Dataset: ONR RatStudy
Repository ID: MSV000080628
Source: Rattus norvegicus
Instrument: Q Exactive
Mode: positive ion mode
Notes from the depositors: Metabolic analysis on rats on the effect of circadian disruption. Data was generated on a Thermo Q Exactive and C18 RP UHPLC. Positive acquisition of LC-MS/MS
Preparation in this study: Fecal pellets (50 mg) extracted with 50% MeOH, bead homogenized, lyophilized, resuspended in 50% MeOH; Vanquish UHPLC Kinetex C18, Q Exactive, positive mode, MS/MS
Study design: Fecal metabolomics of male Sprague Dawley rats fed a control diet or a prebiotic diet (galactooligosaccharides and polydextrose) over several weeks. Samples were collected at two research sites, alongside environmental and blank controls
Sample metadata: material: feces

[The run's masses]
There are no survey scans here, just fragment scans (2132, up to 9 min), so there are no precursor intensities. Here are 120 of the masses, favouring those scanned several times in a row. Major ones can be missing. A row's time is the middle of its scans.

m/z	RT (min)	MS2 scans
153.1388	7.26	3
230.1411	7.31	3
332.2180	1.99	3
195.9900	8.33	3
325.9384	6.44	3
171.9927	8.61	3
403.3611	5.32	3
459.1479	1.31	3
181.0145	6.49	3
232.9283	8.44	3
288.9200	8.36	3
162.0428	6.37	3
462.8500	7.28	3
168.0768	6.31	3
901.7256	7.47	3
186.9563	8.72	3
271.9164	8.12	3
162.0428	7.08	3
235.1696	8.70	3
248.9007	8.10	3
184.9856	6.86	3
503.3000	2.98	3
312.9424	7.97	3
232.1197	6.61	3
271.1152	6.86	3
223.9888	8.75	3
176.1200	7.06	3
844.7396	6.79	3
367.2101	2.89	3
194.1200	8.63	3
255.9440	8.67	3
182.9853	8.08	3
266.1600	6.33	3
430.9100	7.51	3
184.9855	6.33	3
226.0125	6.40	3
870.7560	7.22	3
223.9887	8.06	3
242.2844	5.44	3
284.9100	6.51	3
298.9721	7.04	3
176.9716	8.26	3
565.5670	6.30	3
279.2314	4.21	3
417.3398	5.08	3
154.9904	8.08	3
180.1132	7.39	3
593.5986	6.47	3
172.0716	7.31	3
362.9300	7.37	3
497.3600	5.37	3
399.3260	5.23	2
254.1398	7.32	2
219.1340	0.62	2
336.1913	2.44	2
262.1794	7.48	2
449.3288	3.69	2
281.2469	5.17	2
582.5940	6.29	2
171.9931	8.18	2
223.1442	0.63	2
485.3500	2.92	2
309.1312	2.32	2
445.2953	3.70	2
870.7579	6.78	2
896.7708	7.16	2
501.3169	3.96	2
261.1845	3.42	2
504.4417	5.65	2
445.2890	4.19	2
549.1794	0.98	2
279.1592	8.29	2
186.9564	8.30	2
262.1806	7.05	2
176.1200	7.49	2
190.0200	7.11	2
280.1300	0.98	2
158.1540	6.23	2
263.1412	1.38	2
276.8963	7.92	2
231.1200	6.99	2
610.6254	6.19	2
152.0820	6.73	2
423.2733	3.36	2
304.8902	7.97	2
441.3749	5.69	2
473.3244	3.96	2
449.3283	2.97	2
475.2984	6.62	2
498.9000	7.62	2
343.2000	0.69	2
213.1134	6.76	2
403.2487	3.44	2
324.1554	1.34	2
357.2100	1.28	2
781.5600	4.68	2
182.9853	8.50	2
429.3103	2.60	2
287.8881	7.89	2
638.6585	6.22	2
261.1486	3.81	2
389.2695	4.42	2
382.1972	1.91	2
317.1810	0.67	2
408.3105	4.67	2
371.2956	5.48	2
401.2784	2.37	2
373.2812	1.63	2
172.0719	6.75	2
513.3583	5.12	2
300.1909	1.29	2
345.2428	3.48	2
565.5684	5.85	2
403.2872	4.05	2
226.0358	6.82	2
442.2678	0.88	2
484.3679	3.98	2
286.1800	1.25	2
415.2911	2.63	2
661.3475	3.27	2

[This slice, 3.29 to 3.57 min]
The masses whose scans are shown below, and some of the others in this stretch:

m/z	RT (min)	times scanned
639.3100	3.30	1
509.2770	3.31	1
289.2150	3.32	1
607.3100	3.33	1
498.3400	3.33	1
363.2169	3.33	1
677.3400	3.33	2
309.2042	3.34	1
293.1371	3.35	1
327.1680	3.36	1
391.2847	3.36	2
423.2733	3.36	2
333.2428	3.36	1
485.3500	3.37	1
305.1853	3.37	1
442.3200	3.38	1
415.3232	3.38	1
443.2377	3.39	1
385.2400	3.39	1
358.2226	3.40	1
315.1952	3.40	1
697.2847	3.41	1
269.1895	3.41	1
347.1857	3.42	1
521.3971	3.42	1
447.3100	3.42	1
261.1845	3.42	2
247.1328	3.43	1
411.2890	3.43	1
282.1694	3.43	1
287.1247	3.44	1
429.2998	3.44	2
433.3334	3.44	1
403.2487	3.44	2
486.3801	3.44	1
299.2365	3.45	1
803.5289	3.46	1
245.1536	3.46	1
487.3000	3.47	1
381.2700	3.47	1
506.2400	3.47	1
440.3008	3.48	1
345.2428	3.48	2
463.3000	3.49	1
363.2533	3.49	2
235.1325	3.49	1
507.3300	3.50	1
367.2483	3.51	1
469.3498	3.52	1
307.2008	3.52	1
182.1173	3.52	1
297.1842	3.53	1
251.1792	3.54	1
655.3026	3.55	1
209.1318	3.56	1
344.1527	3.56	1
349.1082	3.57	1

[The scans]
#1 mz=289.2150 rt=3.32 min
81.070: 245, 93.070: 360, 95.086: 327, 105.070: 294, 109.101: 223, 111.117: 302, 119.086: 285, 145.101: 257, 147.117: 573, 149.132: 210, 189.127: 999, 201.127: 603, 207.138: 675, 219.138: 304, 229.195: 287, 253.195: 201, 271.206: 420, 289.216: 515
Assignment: Ion formula C19H29O2+; adduct and structure open. Estimated probability 1.00.
Fragment ions:
  81.070 C6H9+
  93.070 C7H9+ (C12H20O2 lost)
  95.086 C7H11+ (C12H18O2 lost)
  105.070 C8H9+ (C11H20O2 lost)
  109.101 C8H13+ (C11H16O2 lost)
  111.117 C8H15+ (C11H14O2 lost)
  119.086 C9H11+ (C10H18O2 lost)
  145.101 C11H13+ (C8H16O2 lost)
  147.117 C11H15+ (C8H14O2 lost)
  149.132 C11H17+ (C8H12O2 lost)
  189.127 C13H17O+ (C6H12O lost)
  201.127 C14H17O+ (C5H12O lost)
  207.138 C13H19O2+ (C6H10 lost)
  219.138 C14H19O2+ (C5H10 lost)
  229.195 C17H25+ (C2H4O2 lost)
  253.195 C19H25+ (2 H2O lost)
  271.206 C19H27O+ (H2O lost)
  289.216 C19H29O2+ precursor

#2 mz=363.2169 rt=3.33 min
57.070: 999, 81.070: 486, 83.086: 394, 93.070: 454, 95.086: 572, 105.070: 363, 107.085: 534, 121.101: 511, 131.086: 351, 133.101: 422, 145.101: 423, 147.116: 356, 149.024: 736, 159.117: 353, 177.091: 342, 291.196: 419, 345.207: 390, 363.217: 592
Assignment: Ion C21H31O5+, likely [M+H]+ of C21H30O5; structure open. Estimated probability 0.82.
Fragment ions:
  57.070 C4H9+
  81.070 C6H9+
  83.086 C6H11+
  93.070 C7H9+
  95.086 C7H11+
  105.070 C8H9+
  107.085 C8H11+
  121.101 C9H13+
  131.086 C10H11+
  133.101 C10H13+
  145.101 C11H13+
  147.116 C11H15+
  149.024 C8H5O3+
  159.117 C12H15+
  177.091 C11H13O2+ (C10H18O3 lost)
  291.196 C18H27O3+ (C3H4O2 lost)
  345.207 C21H29O4+ (H2O lost)
  363.217 C21H31O5+ precursor
Structure candidates for C21H30O5 [M+H]+, most likely first:
  COC1C=C(CCC2(C)C(C)CCC3(C)C(C(=O)O)=CCCC32)C(=O)O1 (7%)
  COC1C=C(C(=O)O)C2(C)CCC(C)C(C)(CCC3=CCOC3=O)C2C1 (4%)
  not listed (89%)

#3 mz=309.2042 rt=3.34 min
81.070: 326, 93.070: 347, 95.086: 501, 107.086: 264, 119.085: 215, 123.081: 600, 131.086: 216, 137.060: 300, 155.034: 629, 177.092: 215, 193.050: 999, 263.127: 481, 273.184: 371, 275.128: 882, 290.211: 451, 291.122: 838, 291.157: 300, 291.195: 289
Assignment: Ion formula probably C18H29O4+. This scan alone may not settle the call. Estimated probability 0.82.
Fragment ions:
  81.070 C6H9+
  93.070 C7H9+
  95.086 C7H11+
  107.086 C8H11+
  119.085 C9H11+ (C9H18O4 lost)
  123.081 C8H11O+ (C10H18O3 lost)
  131.086 C10H11+ (C8H18O4 lost)
  137.060 C8H9O2+ (C10H20O2 lost)
  155.034 C7H7O4+ (C11H22 lost)
  177.092 C11H13O2+ (C7H16O2 lost)
  273.184 C18H25O2+ (2 H2O lost)
  291.195 C18H27O3+ (H2O lost)

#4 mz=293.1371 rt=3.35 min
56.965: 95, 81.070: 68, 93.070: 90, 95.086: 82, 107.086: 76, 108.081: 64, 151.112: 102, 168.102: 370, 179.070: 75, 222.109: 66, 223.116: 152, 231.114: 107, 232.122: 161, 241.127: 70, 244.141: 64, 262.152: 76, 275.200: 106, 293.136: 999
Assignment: Small ions: 108.081 C7H10N+, 107.086 C8H11+, 95.086 C7H11+, 93.070 C7H9+, 81.070 C6H9+.

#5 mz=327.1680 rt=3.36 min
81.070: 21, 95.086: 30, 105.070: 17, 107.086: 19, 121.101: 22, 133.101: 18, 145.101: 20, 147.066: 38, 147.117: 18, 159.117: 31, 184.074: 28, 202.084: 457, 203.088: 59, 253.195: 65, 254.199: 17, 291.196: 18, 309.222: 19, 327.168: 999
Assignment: Small ions: 159.117 C12H15+, 95.086 C7H11+.

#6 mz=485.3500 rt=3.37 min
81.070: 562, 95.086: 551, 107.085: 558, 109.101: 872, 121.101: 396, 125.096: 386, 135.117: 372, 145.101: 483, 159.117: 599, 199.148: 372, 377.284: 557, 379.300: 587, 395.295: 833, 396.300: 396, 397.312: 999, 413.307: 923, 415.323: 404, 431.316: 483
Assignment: Ion formula probably C27H49O7+. Estimated probability 0.59.
Fragment ions:
  81.070 C6H9+
  95.086 C7H11+
  107.085 C8H11+
  109.101 C8H13+
  121.101 C9H13+
  125.096 C8H13O+
  135.117 C10H15+
  145.101 C11H13+
  159.117 C12H15+
  199.148 C15H19+
  395.295 C27H39O2+
  413.307 C27H41O3+
  431.316 C27H43O4+ (3 H2O lost)

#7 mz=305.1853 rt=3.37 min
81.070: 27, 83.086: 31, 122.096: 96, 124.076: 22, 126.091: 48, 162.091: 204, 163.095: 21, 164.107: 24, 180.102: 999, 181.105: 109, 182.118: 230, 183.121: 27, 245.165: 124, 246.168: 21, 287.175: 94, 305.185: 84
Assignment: Best formula C17H24N2O3 as [M+H]+; not identified further.
Fragment ions:
  122.096 C8H12N+ (C9H13NO3 lost)
  126.091 C7H12NO+ (C10H13NO2 lost)
  162.091 C10H12NO+ (C7H13NO2 lost)
  180.102 C10H14NO2+ (C7H11NO lost)
  182.118 C10H16NO2+ (C7H9NO lost)
  245.165 C15H21N2O+ (C2H4O2 lost)
  287.175 C17H23N2O2+ (H2O lost)
  305.185 C17H25N2O3+ precursor

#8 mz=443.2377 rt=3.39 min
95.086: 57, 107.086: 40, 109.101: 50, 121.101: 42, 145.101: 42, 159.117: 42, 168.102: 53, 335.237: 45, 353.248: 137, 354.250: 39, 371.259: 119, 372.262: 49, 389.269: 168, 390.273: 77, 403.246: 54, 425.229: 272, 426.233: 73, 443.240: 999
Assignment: Ion C24H36NaO6+, likely [M+Na]+ of C24H36O6; structure open. Estimated probability 0.95.
Fragment ions:
  95.086 C7H11+
  107.086 C8H11+
  109.101 C8H13+
  121.101 C9H13+
  145.101 C11H13+
  159.117 C12H15+
  335.237 C22H32NaO+ (C2H4O5 lost)
  425.229 C24H34NaO5+ (H2O lost)
  443.240 C24H36NaO6+ precursor

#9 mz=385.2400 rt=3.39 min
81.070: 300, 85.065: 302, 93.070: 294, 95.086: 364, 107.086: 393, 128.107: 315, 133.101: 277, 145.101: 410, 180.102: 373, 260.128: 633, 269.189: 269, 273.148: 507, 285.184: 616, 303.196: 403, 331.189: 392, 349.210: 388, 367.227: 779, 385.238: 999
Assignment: Ion formula probably C24H33O4+. Estimated probability 0.80.
Fragment ions:
  81.070 C6H9+
  85.065 C5H9O+
  93.070 C7H9+
  95.086 C7H11+
  107.086 C8H11+
  133.101 C10H13+
  145.101 C11H13+
  269.189 C19H25O+ (C5H8O3 lost)
  273.148 C17H21O3+ (C7H12O lost)
  285.184 C19H25O2+ (C5H8O2 lost)
  303.196 C19H27O3+ (C5H6O lost)
  331.189 C20H27O4+ (C4H6 lost)
  367.227 C24H31O3+ (H2O lost)
  385.238 C24H33O4+ precursor

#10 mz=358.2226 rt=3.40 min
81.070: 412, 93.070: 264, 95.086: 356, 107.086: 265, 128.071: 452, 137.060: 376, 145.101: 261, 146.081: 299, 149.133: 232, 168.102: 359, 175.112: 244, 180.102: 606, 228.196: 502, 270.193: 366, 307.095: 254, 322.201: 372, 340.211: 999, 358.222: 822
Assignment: Ion formula probably C18H32NO6+. Estimated probability 0.87.
Fragment ions:
  81.070 C6H9+
  93.070 C7H9+
  95.086 C7H11+
  107.086 C8H11+
  128.071 C6H10NO2+
  137.060 C8H9O2+
  145.101 C11H13+
  146.081 C6H12NO3+
  149.133 C11H17+
  168.102 C9H14NO2+ (C9H18O4 lost)
  175.112 C12H15O+
  180.102 C10H14NO2+ (C8H18O4 lost)
  228.196 C13H26NO2+ (C5H6O4 lost)
  322.201 C18H28NO4+ (2 H2O lost)
  340.211 C18H30NO5+ (H2O lost)
  358.222 C18H32NO6+ precursor

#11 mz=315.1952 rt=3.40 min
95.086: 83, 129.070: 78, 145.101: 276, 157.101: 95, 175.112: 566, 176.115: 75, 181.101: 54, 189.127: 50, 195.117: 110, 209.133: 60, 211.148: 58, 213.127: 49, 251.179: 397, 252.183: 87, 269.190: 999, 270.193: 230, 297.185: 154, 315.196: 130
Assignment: Ion formula C20H27O3+; adduct and structure open. Estimated probability 1.00.
Fragment ions:
  95.086 C7H11+
  129.070 C10H9+ (C10H18O3 lost)
  145.101 C11H13+ (C9H14O3 lost)
  157.101 C12H13+ (C8H14O3 lost)
  175.112 C12H15O+ (C8H12O2 lost)
  181.101 C14H13+ (C6H14O3 lost)
  189.127 C13H17O+ (C7H10O2 lost)
  195.117 C15H15+ (C5H12O3 lost)
  209.133 C16H17+ (C4H10O3 lost)
  211.148 C16H19+ (C4H8O3 lost)
  213.127 C15H17O+ (C5H10O2 lost)
  251.179 C19H23+ (CH2O2 + H2O lost)
  269.190 C19H25O+ (CH2O2 lost)
  297.185 C20H25O2+ (H2O lost)
  315.196 C20H27O3+ precursor

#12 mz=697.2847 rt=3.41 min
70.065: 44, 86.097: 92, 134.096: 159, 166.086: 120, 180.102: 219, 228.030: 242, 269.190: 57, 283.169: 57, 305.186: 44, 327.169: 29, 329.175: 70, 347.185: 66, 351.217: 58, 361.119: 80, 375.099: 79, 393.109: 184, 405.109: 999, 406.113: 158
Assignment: Small ions: 134.096 C9H12N+, 86.097 C5H12N+.

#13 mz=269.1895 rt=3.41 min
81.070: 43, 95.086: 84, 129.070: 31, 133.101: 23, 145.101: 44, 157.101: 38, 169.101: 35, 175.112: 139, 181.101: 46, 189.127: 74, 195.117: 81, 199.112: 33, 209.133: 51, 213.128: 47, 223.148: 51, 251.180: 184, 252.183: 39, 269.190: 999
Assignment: Ion formula C19H25O+; adduct and structure open. Estimated probability 1.00.
Fragment ions:
  81.070 C6H9+ (C13H16O lost)
  95.086 C7H11+ (C12H14O lost)
  129.070 C10H9+ (C9H16O lost)
  133.101 C10H13+ (C9H12O lost)
  145.101 C11H13+ (C8H12O lost)
  157.101 C12H13+ (C7H12O lost)
  169.101 C13H13+ (C6H12O lost)
  175.112 C12H15O+ (C7H10 lost)
  181.101 C14H13+ (C5H12O lost)
  189.127 C13H17O+ (C6H8 lost)
  195.117 C15H15+ (C4H10O lost)
  199.112 C14H15O+ (C5H10 lost)
  209.133 C16H17+ (C3H8O lost)
  213.128 C15H17O+ (C4H8 lost)
  223.148 C17H19+ (C2H6O lost)
  251.180 C19H23+ (H2O lost)
  269.190 C19H25O+ precursor

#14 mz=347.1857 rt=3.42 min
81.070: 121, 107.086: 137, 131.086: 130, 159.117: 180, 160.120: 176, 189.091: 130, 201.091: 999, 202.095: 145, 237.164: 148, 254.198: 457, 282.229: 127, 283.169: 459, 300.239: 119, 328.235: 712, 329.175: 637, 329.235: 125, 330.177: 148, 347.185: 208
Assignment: Ion formula C20H27O5+; adduct and structure open. Estimated probability 0.98.
Fragment ions:
  81.070 C6H9+
  107.086 C8H11+
  131.086 C10H11+
  159.117 C12H15+ (C8H12O5 lost)
  189.091 C12H13O2+ (C8H14O3 lost)
  201.091 C13H13O2+ (C7H14O3 lost)
  237.164 C18H21+ (C2H6O5 lost)
  283.169 C19H23O2+ (CH2O2 + H2O lost)
  329.175 C20H25O4+ (H2O lost)
  347.185 C20H27O5+ precursor
Structure candidates for C20H26O5 [M+H]+, most likely first:
  CC1CC2OC(=O)C3(C)CCCC(C)(C23)C12CC(=O)C1(C=COC1)O2 (14%)
  CC1=C2C3OC34CCC3C(C)(C)C(O)CCC3(C)C4C3OC23OC1=O (3%)
  CC1C(=O)C23CC1CCC2C12COC4OCC(C)(CCC1OC3=O)C42 (3%)
  not listed (80%)

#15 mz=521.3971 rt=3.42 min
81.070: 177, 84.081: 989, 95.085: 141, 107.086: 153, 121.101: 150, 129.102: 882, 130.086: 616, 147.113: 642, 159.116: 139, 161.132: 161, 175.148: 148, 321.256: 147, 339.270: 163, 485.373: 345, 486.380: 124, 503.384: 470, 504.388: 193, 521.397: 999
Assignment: Ion C30H53N2O5+, likely [M+H]+ of C30H52N2O5; structure open. Estimated probability 0.97. Likely class: Steroids and steroid derivatives.
Fragment ions:
  81.070 C6H9+
  84.081 C5H10N+
  95.085 C7H11+
  107.086 C8H11+
  121.101 C9H13+
  129.102 C6H13N2O+
  130.086 C6H12NO2+
  147.113 C6H15N2O2+
  159.116 C12H15+
  161.132 C12H17+
  175.148 C13H19+
  321.256 C19H33N2O2+
  485.373 C30H49N2O3+ (2 H2O lost)
  486.380 C30H50N2O3+•
  503.384 C30H51N2O4+ (H2O lost)
  521.397 C30H53N2O5+ precursor

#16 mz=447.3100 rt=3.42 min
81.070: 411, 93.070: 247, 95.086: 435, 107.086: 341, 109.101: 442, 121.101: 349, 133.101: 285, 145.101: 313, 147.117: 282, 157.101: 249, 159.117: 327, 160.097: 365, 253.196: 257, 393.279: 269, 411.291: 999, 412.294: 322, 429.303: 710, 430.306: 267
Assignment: Ion formula C27H43O5+; adduct and structure open. Estimated probability 1.00. Likely class: Steroids and steroid derivatives.
Fragment ions:
  81.070 C6H9+
  93.070 C7H9+
  95.086 C7H11+
  107.086 C8H11+
  109.101 C8H13+
  121.101 C9H13+
  133.101 C10H13+
  145.101 C11H13+
  147.117 C11H15+
  157.101 C12H13+
  159.117 C12H15+
  253.196 C19H25+ (C8H18O5 lost)
  393.279 C27H37O2+ (3 H2O lost)
  411.291 C27H39O3+ (2 H2O lost)

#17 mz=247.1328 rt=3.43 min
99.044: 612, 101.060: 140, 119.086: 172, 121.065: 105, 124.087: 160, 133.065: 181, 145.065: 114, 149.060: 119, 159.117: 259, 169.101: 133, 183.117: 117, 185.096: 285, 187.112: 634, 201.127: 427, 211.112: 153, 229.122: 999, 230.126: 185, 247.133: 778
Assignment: Ion formula C15H19O3+; adduct and structure open. Estimated probability 1.00.
Fragment ions:
  99.044 C5H7O2+ (C10H12O lost)
  101.060 C5H9O2+ (C10H10O lost)
  119.086 C9H11+ (C6H8O3 lost)
  121.065 C8H9O+ (C7H10O2 lost)
  133.065 C9H9O+ (C6H10O2 lost)
  145.065 C10H9O+ (C5H10O2 lost)
  149.060 C9H9O2+ (C6H10O lost)
  159.117 C12H15+ (C3H4O3 lost)
  169.101 C13H13+ (C2H6O3 lost)
  183.117 C14H15+ (CH2O2 + H2O lost)
  185.096 C13H13O+ (C2H6O2 lost)
  187.112 C13H15O+ (C2H4O2 lost)
  201.127 C14H17O+ (CH2O2 lost)
  211.112 C15H15O+ (2 H2O lost)
  229.122 C15H17O2+ (H2O lost)
  247.133 C15H19O3+ precursor

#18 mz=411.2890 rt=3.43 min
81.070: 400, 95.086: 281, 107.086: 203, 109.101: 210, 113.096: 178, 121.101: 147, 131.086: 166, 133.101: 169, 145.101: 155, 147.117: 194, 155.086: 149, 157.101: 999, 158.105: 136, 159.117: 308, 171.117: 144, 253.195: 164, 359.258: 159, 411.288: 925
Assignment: Ion formula C27H39O3+; adduct and structure open. Estimated probability 0.98.
Fragment ions:
  81.070 C6H9+
  95.086 C7H11+
  107.086 C8H11+
  109.101 C8H13+
  113.096 C7H13O+
  121.101 C9H13+
  131.086 C10H11+
  133.101 C10H13+
  145.101 C11H13+
  147.117 C11H15+
  155.086 C12H11+
  157.101 C12H13+
  159.117 C12H15+
  171.117 C13H15+
  253.195 C19H25+ (C8H14O3 lost)
  359.258 C23H35O3+ (C4H4 lost)
  411.288 C27H39O3+ precursor

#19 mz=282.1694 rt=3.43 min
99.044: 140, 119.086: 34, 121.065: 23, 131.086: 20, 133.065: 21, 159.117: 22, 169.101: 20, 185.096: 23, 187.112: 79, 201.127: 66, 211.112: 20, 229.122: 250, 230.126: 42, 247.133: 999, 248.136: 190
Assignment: Ion C15H24NO4+, likely [M+NH4]+ of C15H20O4; structure open. Estimated probability 0.91.
Fragment ions:
  99.044 C5H7O2+ (C10H17NO2 lost)
  187.112 C13H15O+
  201.127 C14H17O+
  229.122 C15H17O2+ (2 H2O + NH3 lost)
  247.133 C15H19O3+ (H2O + NH3 lost)

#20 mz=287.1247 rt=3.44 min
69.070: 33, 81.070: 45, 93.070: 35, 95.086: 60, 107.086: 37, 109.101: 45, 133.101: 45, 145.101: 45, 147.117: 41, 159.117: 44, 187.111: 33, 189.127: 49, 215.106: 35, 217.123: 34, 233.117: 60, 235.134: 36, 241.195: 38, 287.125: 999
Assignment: Elutes with scan 19, and together they fit one molecule, C15H20O4, as [M+NH4]+ there and [M+Na]+ here. That would make the ion C15H20NaO4+.
Fragment ions:
  69.070 C5H9+
  81.070 C6H9+
  93.070 C7H9+ (C8H11NaO4 lost)
  95.086 C7H11+ (C8H9NaO4 lost)
  107.086 C8H11+ (C7H9NaO4 lost)
  109.101 C8H13+ (C7H7NaO4 lost)
  133.101 C10H13+ (C5H7NaO4 lost)
  145.101 C11H13+ (C4H7NaO4 lost)
  147.117 C11H15+ (C4H5NaO4 lost)
  159.117 C12H15+ (C3H5NaO4 lost)
  187.111 C13H15O+ (C2H5NaO3 lost)
  189.127 C13H17O+ (C2H3NaO3 lost)
  215.106 C14H15O2+
  217.123 C14H17O2+ (CH3NaO2 lost)
  233.117 C14H17O3+ (CH3NaO lost)
  235.134 C14H19O3+ (CHNaO lost)
  287.125 C15H20NaO4+ precursor

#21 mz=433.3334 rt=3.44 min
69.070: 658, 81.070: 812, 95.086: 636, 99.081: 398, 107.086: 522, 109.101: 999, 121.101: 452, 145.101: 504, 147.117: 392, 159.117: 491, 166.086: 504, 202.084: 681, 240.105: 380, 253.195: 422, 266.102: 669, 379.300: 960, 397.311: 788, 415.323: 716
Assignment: Ion formula C27H45O4+; adduct and structure open. Estimated probability 1.00. Likely class: Steroids and steroid derivatives.
Fragment ions:
  69.070 C5H9+
  81.070 C6H9+
  95.086 C7H11+
  99.081 C6H11O+
  107.086 C8H11+
  109.101 C8H13+
  121.101 C9H13+
  145.101 C11H13+
  147.117 C11H15+
  159.117 C12H15+
  379.300 C27H39O+ (3 H2O lost)
  397.311 C27H41O2+ (2 H2O lost)
  415.323 C27H43O3+ (H2O lost)

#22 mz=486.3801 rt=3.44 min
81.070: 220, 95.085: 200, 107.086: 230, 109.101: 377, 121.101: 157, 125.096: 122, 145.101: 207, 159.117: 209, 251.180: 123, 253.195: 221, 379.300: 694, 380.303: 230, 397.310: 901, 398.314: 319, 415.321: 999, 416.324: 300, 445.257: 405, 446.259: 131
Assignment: Ion C27H52NO6+, likely [M+NH4]+ of C27H48O6; structure open. Estimated probability 0.98. Likely class: Steroids and steroid derivatives.
Fragment ions:
  81.070 C6H9+
  95.085 C7H11+
  107.086 C8H11+
  109.101 C8H13+
  121.101 C9H13+
  125.096 C8H13O+
  145.101 C11H13+
  159.117 C12H15+
  251.180 C19H23+
  253.195 C19H25+
  397.310 C27H41O2+
  415.321 C27H43O3+

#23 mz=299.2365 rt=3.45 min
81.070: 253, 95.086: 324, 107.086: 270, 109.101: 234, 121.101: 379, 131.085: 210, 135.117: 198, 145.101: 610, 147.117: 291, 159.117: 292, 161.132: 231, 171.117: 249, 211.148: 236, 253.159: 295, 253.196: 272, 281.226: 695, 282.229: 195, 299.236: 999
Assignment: Ion formula C21H31O+; adduct and structure open. Estimated probability 1.00. Likely class: Steroids and steroid derivatives.
Fragment ions:
  81.070 C6H9+
  95.086 C7H11+
  107.086 C8H11+ (C13H20O lost)
  109.101 C8H13+ (C13H18O lost)
  121.101 C9H13+ (C12H18O lost)
  131.085 C10H11+ (C11H20O lost)
  135.117 C10H15+ (C11H16O lost)
  145.101 C11H13+ (C10H18O lost)
  147.117 C11H15+ (C10H16O lost)
  159.117 C12H15+ (C9H16O lost)
  161.132 C12H17+ (C9H14O lost)
  171.117 C13H15+ (C8H16O lost)
  211.148 C16H19+ (C5H12O lost)
  253.196 C19H25+ (C2H6O lost)
  281.226 C21H29+ (H2O lost)
  299.236 C21H31O+ precursor

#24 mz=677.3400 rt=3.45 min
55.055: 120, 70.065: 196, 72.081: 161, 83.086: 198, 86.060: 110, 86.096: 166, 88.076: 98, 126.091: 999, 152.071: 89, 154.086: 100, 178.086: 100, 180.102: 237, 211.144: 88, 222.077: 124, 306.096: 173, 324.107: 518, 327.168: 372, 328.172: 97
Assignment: Small ions: 88.076 C4H10NO+, 86.096 C5H12N+, 86.060 C4H8NO+, 83.086 C6H11+, 72.081 C4H10N+, 70.065 C4H8N+, 55.055 C4H7+. Often a marker: 86.096 (leucine or isoleucine immonium), 70.065 (proline immonium); isomers are possible.

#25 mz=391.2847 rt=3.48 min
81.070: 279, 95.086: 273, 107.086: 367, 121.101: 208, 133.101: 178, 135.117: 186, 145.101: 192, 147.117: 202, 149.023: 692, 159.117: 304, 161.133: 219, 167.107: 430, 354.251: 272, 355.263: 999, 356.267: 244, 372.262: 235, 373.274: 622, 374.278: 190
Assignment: Ion formula C24H39O4+; adduct and structure open. Estimated probability 1.00. Likely class: Steroids and steroid derivatives.
Fragment ions:
  81.070 C6H9+
  95.086 C7H11+
  107.086 C8H11+
  121.101 C9H13+
  133.101 C10H13+
  135.117 C10H15+
  145.101 C11H13+
  147.117 C11H15+
  149.023 C8H5O3+
  159.117 C12H15+
  161.133 C12H17+
  167.107 C10H15O2+
  355.263 C24H35O2+ (2 H2O lost)
  373.274 C24H37O3+ (H2O lost)

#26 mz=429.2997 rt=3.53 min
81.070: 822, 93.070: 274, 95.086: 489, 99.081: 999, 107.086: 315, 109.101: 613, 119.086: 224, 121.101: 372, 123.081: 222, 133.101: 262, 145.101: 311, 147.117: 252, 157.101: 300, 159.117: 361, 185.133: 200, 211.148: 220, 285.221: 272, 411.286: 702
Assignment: Small ions: 159.117 C12H15+, 157.101 C12H13+, 147.117 C11H15+, 145.101 C11H13+, 133.101 C10H13+, 121.101 C9H13+, 119.086 C9H11+, 109.101 C8H13+, 107.086 C8H11+, 95.086 C7H11+, 93.070 C7H9+, 81.070 C6H9+.

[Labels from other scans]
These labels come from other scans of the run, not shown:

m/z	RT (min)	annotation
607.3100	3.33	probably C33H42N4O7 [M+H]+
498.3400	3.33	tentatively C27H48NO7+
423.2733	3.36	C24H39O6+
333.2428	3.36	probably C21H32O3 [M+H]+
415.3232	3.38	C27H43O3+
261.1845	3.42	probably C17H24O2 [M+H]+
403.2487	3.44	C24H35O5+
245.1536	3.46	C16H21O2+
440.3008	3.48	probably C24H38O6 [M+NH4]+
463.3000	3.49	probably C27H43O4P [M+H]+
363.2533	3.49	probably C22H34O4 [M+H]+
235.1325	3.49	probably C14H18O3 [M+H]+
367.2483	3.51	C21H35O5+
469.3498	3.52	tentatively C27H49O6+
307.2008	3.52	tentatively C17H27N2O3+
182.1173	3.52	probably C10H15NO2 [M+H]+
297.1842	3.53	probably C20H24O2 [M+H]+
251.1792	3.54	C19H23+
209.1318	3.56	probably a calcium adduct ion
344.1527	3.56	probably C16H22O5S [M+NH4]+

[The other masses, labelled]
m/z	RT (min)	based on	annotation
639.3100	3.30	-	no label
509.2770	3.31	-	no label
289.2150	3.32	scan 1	C19H29O2+
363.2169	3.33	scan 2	probably C21H30O5 [M+H]+
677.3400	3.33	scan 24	no label
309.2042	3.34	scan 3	tentatively C18H29O4+
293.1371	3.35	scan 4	no label
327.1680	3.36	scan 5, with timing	probably [M+Na]+ of the molecule that gives 305.1853 (C17H24N2O3)
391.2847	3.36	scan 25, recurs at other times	C24H39O4+ (perhaps background, or a peak's tail)
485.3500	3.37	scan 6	tentatively C27H49O7+
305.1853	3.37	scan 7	probably C17H24N2O3 [M+H]+
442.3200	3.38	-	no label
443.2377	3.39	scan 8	probably C24H36O6 [M+Na]+
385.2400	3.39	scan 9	tentatively C24H33O4+
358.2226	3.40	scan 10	tentatively C18H32NO6+
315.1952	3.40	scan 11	C20H27O3+
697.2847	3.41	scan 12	no label
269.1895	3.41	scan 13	C19H25O+
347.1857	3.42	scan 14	C20H27O5+
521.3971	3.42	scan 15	probably C30H52N2O5 [M+H]+
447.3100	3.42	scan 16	C27H43O5+
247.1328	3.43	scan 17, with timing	probably [M+H-H2O]+ of the molecule that gives 282.1694 (C15H20O4)
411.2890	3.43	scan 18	C27H39O3+
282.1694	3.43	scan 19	probably C15H20O4 [M+NH4]+
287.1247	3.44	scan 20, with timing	probably [M+Na]+ of the molecule that gives 282.1694 (C15H20O4)
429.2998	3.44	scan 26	no label
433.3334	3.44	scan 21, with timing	probably [M+H-2H2O]+ of the molecule that gives 486.3801 (C27H48O6)
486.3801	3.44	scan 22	probably C27H48O6 [M+NH4]+
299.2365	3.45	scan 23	C21H31O+
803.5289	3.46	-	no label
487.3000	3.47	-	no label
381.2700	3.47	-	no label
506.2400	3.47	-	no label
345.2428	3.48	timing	probably [M+H-H2O]+ of the molecule that gives 363.2533 (C22H34O4)
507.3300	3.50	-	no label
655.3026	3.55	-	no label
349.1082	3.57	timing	probably [M+Na]+ of the molecule that gives 344.1527 (C16H22O5S)

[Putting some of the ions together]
- At 3.37 min, 2 masses probably come from one molecule, C17H24N2O3: 305.1853 [M+H]+ and 327.1680 [M+Na]+.
- At 3.43 min, 3 masses probably come from one molecule, C15H20O4: 282.1694 [M+NH4]+, 287.1247 [M+Na]+ and 247.1328 [M+H-H2O]+.
- At 3.44 min, 2 masses probably come from one molecule, C27H48O6: 486.3801 [M+NH4]+ and 433.3334 [M+H-2H2O]+.
- At 3.49 min, 2 masses probably come from one molecule, C22H34O4: 363.2533 [M+H]+ and 345.2428 [M+H-H2O]+.
- At 3.56 min, 2 masses probably come from one molecule, C16H22O5S: 344.1527 [M+NH4]+ and 349.1082 [M+Na]+.